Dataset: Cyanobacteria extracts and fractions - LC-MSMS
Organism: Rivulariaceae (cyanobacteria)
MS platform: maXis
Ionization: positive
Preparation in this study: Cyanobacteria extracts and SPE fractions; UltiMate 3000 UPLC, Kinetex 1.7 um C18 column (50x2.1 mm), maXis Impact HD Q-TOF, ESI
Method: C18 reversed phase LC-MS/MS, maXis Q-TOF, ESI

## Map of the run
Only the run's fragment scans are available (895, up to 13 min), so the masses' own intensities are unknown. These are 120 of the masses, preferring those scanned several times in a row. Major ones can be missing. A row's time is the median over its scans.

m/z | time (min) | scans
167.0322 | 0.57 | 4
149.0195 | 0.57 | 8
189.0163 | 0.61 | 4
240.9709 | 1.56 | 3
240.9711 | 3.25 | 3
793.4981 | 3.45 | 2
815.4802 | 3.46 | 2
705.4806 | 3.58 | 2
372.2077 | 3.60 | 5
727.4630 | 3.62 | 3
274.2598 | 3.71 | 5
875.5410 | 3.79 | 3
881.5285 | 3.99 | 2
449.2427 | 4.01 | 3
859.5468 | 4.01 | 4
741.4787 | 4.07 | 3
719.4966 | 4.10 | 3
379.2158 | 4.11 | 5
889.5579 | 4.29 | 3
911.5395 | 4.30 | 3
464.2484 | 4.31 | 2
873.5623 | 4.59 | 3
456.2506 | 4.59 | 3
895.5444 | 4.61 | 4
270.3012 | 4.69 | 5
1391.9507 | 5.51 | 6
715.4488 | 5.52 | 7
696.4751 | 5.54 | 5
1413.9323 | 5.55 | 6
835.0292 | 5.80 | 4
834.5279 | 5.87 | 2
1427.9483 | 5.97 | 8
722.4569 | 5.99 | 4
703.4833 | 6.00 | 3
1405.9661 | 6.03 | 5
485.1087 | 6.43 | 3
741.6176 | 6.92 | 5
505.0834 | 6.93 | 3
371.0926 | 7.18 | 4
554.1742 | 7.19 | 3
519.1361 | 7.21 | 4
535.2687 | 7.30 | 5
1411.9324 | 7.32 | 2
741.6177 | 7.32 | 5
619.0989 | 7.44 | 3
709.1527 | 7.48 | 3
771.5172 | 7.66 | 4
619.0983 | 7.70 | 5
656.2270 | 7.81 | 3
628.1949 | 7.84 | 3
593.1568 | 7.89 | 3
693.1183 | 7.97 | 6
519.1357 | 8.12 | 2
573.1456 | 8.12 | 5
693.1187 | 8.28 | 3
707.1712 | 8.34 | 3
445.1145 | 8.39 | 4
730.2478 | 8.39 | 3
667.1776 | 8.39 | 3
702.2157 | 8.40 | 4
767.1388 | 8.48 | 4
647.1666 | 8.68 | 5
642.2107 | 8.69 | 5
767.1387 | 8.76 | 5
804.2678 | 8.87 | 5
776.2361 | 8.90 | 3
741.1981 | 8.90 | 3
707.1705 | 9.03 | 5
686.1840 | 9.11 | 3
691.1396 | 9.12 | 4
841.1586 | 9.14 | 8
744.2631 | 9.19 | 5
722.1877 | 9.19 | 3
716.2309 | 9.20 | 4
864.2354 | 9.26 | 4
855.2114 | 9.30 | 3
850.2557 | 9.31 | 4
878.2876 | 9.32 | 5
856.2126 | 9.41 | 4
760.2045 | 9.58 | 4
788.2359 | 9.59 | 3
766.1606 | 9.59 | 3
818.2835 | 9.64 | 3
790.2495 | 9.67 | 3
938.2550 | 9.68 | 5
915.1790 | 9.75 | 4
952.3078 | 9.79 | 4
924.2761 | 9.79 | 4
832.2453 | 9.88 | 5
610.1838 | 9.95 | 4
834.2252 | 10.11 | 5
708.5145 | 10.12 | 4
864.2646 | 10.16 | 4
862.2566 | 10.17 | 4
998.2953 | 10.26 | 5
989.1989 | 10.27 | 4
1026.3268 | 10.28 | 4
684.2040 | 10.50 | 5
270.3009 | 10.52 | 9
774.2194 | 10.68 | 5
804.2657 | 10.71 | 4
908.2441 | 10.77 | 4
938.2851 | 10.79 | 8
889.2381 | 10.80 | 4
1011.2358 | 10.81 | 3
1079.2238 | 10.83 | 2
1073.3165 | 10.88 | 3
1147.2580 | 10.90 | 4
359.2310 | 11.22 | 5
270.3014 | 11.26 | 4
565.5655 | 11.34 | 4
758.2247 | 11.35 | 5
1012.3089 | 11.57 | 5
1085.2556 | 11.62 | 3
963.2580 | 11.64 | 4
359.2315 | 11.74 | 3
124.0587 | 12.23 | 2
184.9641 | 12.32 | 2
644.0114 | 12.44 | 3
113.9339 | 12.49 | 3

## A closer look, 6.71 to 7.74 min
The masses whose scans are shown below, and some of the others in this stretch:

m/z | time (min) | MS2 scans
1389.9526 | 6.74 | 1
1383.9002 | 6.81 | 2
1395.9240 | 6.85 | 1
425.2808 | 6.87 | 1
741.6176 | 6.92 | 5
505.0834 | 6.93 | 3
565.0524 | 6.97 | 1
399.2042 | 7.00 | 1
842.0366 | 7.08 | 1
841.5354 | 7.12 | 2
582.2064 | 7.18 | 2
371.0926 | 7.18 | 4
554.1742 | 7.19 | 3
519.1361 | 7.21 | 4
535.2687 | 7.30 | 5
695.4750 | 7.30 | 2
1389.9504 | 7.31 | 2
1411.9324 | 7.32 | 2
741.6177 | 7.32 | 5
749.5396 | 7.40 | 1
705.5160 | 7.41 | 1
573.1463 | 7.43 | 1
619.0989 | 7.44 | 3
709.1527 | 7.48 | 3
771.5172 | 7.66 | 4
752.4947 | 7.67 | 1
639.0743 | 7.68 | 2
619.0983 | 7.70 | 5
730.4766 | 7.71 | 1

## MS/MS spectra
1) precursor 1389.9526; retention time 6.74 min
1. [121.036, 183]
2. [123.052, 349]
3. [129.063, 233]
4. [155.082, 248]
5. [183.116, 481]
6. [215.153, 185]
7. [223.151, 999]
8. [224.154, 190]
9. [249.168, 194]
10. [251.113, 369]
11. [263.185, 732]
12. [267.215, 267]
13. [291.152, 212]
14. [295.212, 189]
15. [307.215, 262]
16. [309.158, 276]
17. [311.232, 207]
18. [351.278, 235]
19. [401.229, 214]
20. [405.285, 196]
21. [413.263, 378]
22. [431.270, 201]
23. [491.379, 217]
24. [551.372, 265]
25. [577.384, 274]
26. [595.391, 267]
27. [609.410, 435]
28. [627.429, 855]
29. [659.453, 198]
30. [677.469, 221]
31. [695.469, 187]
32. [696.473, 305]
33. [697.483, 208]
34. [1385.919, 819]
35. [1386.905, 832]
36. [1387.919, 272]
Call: The ion is C78H133O20+. Some main peaks are unassigned, so the spectrum may be mixed.

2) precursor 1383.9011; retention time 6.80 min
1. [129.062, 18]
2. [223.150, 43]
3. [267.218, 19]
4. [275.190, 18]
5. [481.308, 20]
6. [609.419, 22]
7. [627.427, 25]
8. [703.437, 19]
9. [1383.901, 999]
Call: The ion is C76H128NaO20+. Another ion of the same compound would help confirm this.

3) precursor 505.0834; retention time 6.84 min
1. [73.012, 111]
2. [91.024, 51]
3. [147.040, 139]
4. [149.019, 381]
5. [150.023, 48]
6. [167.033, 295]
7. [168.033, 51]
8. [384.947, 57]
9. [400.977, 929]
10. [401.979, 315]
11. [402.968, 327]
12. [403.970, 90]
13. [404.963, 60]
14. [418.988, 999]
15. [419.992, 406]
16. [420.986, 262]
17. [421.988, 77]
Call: Formula: undetermined. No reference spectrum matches.

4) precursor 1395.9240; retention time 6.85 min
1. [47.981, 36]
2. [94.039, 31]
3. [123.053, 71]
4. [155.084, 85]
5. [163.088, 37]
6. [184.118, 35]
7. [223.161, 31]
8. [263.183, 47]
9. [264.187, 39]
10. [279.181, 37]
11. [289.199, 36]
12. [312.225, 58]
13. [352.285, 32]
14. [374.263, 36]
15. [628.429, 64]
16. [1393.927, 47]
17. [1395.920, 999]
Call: Likely Symplocolide A, COC1CC(O)CC(=O)OC(C(C)C(O)C(C)CCC2CC(OC)CC(C)O2)C(C)C(O)CC(O)C(C)C(OC)CC2CC=CC(CC(OC)CC(O)CC(=O)OC(C(C)C(O)C(C)CCC3CC(OC)CC(C)O3)C(C)C(O)CC(O)C(C)C(OC)CC3CC=CC(C1)O3)O2 (C74H132O22, [M+Na]+). Another ion of the same compound would help confirm this. Confidence 0.77.
Peak assignments:
  m/z 1395.920 C74H132NaO22+ (precursor)
  m/z 289.199 C15H29O5+
  m/z 279.181 C13H27O6+
  m/z 263.183 C13H27O5+

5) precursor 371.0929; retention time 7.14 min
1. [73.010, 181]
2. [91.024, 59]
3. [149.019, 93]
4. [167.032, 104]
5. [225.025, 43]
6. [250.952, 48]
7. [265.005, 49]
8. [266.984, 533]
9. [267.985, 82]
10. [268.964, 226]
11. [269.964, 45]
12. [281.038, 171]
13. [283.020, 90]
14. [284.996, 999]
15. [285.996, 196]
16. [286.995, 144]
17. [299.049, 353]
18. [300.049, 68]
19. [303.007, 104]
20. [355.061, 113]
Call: Probably not a sample metabolite as such: iron adduct ion, FeC14H23N2O6+. A better scan would help confirm this. Confidence 0.71.

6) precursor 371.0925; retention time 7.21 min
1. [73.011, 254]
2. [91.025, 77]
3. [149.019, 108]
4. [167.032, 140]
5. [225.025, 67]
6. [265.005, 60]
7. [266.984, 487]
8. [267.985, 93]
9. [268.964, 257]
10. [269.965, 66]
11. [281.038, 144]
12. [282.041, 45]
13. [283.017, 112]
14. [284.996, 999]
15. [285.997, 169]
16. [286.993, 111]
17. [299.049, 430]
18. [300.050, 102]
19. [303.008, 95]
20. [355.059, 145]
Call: Probably not a sample metabolite as such: iron adduct ion, FeC14H23N2O6+. A better scan would help confirm this. Confidence 0.72.

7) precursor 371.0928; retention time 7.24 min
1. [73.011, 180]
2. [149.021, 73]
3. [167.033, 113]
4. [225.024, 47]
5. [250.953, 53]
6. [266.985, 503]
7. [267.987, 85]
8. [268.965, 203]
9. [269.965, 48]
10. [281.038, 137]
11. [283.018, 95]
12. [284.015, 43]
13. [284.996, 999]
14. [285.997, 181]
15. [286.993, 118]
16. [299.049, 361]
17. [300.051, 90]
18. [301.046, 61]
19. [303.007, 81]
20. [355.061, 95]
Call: Probably not a sample metabolite as such: iron adduct ion, FeC14H23N2O6+. A better scan would help confirm this. Confidence 0.73.

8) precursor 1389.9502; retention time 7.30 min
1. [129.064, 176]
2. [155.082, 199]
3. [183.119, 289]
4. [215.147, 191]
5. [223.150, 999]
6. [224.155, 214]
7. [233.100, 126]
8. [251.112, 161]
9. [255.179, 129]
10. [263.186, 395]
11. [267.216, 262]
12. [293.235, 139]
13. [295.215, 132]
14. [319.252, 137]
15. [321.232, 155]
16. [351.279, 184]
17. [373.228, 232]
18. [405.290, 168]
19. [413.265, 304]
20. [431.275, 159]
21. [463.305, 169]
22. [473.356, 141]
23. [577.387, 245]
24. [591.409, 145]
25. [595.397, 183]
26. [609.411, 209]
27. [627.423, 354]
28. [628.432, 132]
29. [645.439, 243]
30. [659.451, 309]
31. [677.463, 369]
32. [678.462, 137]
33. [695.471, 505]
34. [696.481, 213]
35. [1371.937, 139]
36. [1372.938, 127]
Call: The ion is C78H133O20+. Some main peaks are unassigned, so the spectrum may be mixed.

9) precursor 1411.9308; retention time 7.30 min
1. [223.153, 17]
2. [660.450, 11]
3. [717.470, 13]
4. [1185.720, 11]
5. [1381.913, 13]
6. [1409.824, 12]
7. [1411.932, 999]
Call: Ion formula probably C78H132NaO20+. Confidence 0.50.
Candidates for C78H132O20 [M+Na]+, with the chance of each:
  Swinholide A, COC1CC(C)OC(CCC(C)C(O)C(C)C2OC(=O)C=CC(C)=CCC(O)CC3C=CCC(CC(OC)C(C)C(O)CC(O)C(C)C(C(C)C(O)C(C)CCC4CC(OC)CC(C)O4)OC(=O)C=CC(C)=CCC(O)CC4C=CCC(CC(OC)C(C)C(O)CC(O)C2C)O4)O3)C1: 22%
  COC1CC(C)OC(CCC(C)C(O)C(C)C2OC(=O)C=CC(C)=CCC(O)CC3C=CCC(CC(OC)C(C)C(O)CC(O)C(C)C(O)C(C)C(C(C)CCC4CC(OC)CC(C)O4)OC(=O)C=CC(C)=CCC(O)CC4C=CCC(CC(OC)C(C)C(O)CC(O)C2C)O4)O3)C1: 5%
  COC1CC(C)OC(CCC(C)C(O)C(C)C(O)C(C)C2CC(O)C(C)C(OC)CC3CC=CC(CC(O)CC=C(C)C=CC(=O)OC(C(C)CCC4CC(OC)CC(C)O4)C(C)C(O)C(C)C(O)CC(O)C(C)C(OC)CC4CC=CC(CC(O)CC=C(C)C=CC(=O)O2)O4)O3)C1: 4%
  COC1CC(C)OC(CCC(C)C2OC(=O)C=CC(C)=CCC(O)CC3C=CCC(CC(OC)C(C)C(O)CC(O)C(C)C(O)C(C)C(C(C)CCC4CC(OC)CC(C)O4)OC(=O)C=CC(C)=CCC(O)CC4C=CCC(CC(OC)C(C)C(O)CC(O)C(C)C(O)C2C)O4)O3)C1: 4%
  not listed: 65%
Peak assignments:
  m/z 1411.932 C78H132NaO20+ (precursor)
  m/z 1381.913 C77H130NaO19+ loss of CH2O
  m/z 223.153 C10H23O5+

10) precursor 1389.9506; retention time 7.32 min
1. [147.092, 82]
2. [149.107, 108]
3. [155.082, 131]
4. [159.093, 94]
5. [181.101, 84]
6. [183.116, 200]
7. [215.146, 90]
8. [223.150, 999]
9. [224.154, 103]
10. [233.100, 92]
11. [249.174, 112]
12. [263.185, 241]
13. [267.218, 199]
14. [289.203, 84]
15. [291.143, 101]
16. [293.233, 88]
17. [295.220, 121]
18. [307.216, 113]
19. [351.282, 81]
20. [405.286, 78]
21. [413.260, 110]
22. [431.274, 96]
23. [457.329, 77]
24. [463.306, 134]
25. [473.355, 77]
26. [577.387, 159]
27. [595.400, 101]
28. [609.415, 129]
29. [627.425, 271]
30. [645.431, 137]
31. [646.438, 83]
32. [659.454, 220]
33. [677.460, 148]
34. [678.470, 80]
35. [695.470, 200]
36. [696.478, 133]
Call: The ion is C78H133O20+. Some main peaks are unassigned, so the spectrum may be mixed.

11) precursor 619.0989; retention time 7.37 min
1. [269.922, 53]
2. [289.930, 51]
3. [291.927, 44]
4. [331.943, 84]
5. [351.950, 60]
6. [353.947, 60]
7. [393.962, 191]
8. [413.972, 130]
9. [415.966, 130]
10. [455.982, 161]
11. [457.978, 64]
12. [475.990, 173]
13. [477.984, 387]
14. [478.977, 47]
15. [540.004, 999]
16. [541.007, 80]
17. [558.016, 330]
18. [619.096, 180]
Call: Likely inorganic or metal-containing ion. Confidence 0.80.

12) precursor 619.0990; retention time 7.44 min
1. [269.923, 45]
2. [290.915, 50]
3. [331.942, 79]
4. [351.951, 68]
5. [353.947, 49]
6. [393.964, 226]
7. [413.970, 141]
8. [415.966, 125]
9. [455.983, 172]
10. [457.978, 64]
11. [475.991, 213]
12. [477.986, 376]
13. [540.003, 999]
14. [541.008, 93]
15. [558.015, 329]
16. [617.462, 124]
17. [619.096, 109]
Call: Likely inorganic or metal-containing ion. Confidence 0.80.

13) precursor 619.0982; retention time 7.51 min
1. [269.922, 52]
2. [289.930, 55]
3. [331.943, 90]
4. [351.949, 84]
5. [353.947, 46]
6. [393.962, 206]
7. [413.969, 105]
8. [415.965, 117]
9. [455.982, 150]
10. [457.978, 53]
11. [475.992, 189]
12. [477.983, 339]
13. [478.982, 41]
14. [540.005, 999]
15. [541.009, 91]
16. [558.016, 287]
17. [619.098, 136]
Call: Likely inorganic or metal-containing ion. Confidence 0.80.

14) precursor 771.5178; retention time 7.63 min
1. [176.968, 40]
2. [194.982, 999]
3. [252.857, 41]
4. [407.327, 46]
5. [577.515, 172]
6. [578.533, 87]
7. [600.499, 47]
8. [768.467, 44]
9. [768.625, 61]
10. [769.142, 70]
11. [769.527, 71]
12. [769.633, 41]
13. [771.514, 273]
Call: Ion formula probably C40H77NaO10P+.

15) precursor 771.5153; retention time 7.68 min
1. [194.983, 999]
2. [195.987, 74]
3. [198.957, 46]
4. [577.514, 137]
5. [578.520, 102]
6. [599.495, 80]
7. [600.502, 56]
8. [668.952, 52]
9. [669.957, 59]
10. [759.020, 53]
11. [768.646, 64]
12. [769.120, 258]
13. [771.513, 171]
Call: Ion formula probably C40H77NaO10P+.

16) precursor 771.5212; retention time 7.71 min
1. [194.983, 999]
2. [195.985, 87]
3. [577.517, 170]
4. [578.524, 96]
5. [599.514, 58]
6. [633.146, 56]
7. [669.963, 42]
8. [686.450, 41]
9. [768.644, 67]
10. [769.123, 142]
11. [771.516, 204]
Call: Ion formula probably C40H77NaO10P+.

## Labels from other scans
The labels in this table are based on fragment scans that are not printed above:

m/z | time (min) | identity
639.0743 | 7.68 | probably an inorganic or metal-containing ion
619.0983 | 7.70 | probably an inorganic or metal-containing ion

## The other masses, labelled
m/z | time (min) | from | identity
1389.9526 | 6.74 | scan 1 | probably C78H133O20+ (the spectrum may be mixed)
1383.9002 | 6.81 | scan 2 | probably C76H128NaO20+
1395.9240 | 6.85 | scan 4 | likely Symplocolide A, C74H132O22 [M+Na]+
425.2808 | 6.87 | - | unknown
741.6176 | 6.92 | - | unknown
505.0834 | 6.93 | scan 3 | unknown
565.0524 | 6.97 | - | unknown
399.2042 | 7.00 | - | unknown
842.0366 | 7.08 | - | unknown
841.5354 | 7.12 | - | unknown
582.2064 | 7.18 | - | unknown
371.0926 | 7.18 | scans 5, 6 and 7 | probably an iron adduct ion
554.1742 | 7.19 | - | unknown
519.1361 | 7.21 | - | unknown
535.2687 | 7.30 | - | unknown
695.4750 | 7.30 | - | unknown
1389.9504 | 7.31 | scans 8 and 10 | probably C78H133O20+ (the spectrum may be mixed)
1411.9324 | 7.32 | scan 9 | tentatively C78H132NaO20+
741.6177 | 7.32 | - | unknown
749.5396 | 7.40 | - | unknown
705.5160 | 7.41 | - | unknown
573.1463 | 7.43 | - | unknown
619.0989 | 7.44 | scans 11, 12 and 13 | probably an inorganic or metal-containing ion
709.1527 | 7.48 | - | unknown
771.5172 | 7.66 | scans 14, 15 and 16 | tentatively C40H77NaO10P+
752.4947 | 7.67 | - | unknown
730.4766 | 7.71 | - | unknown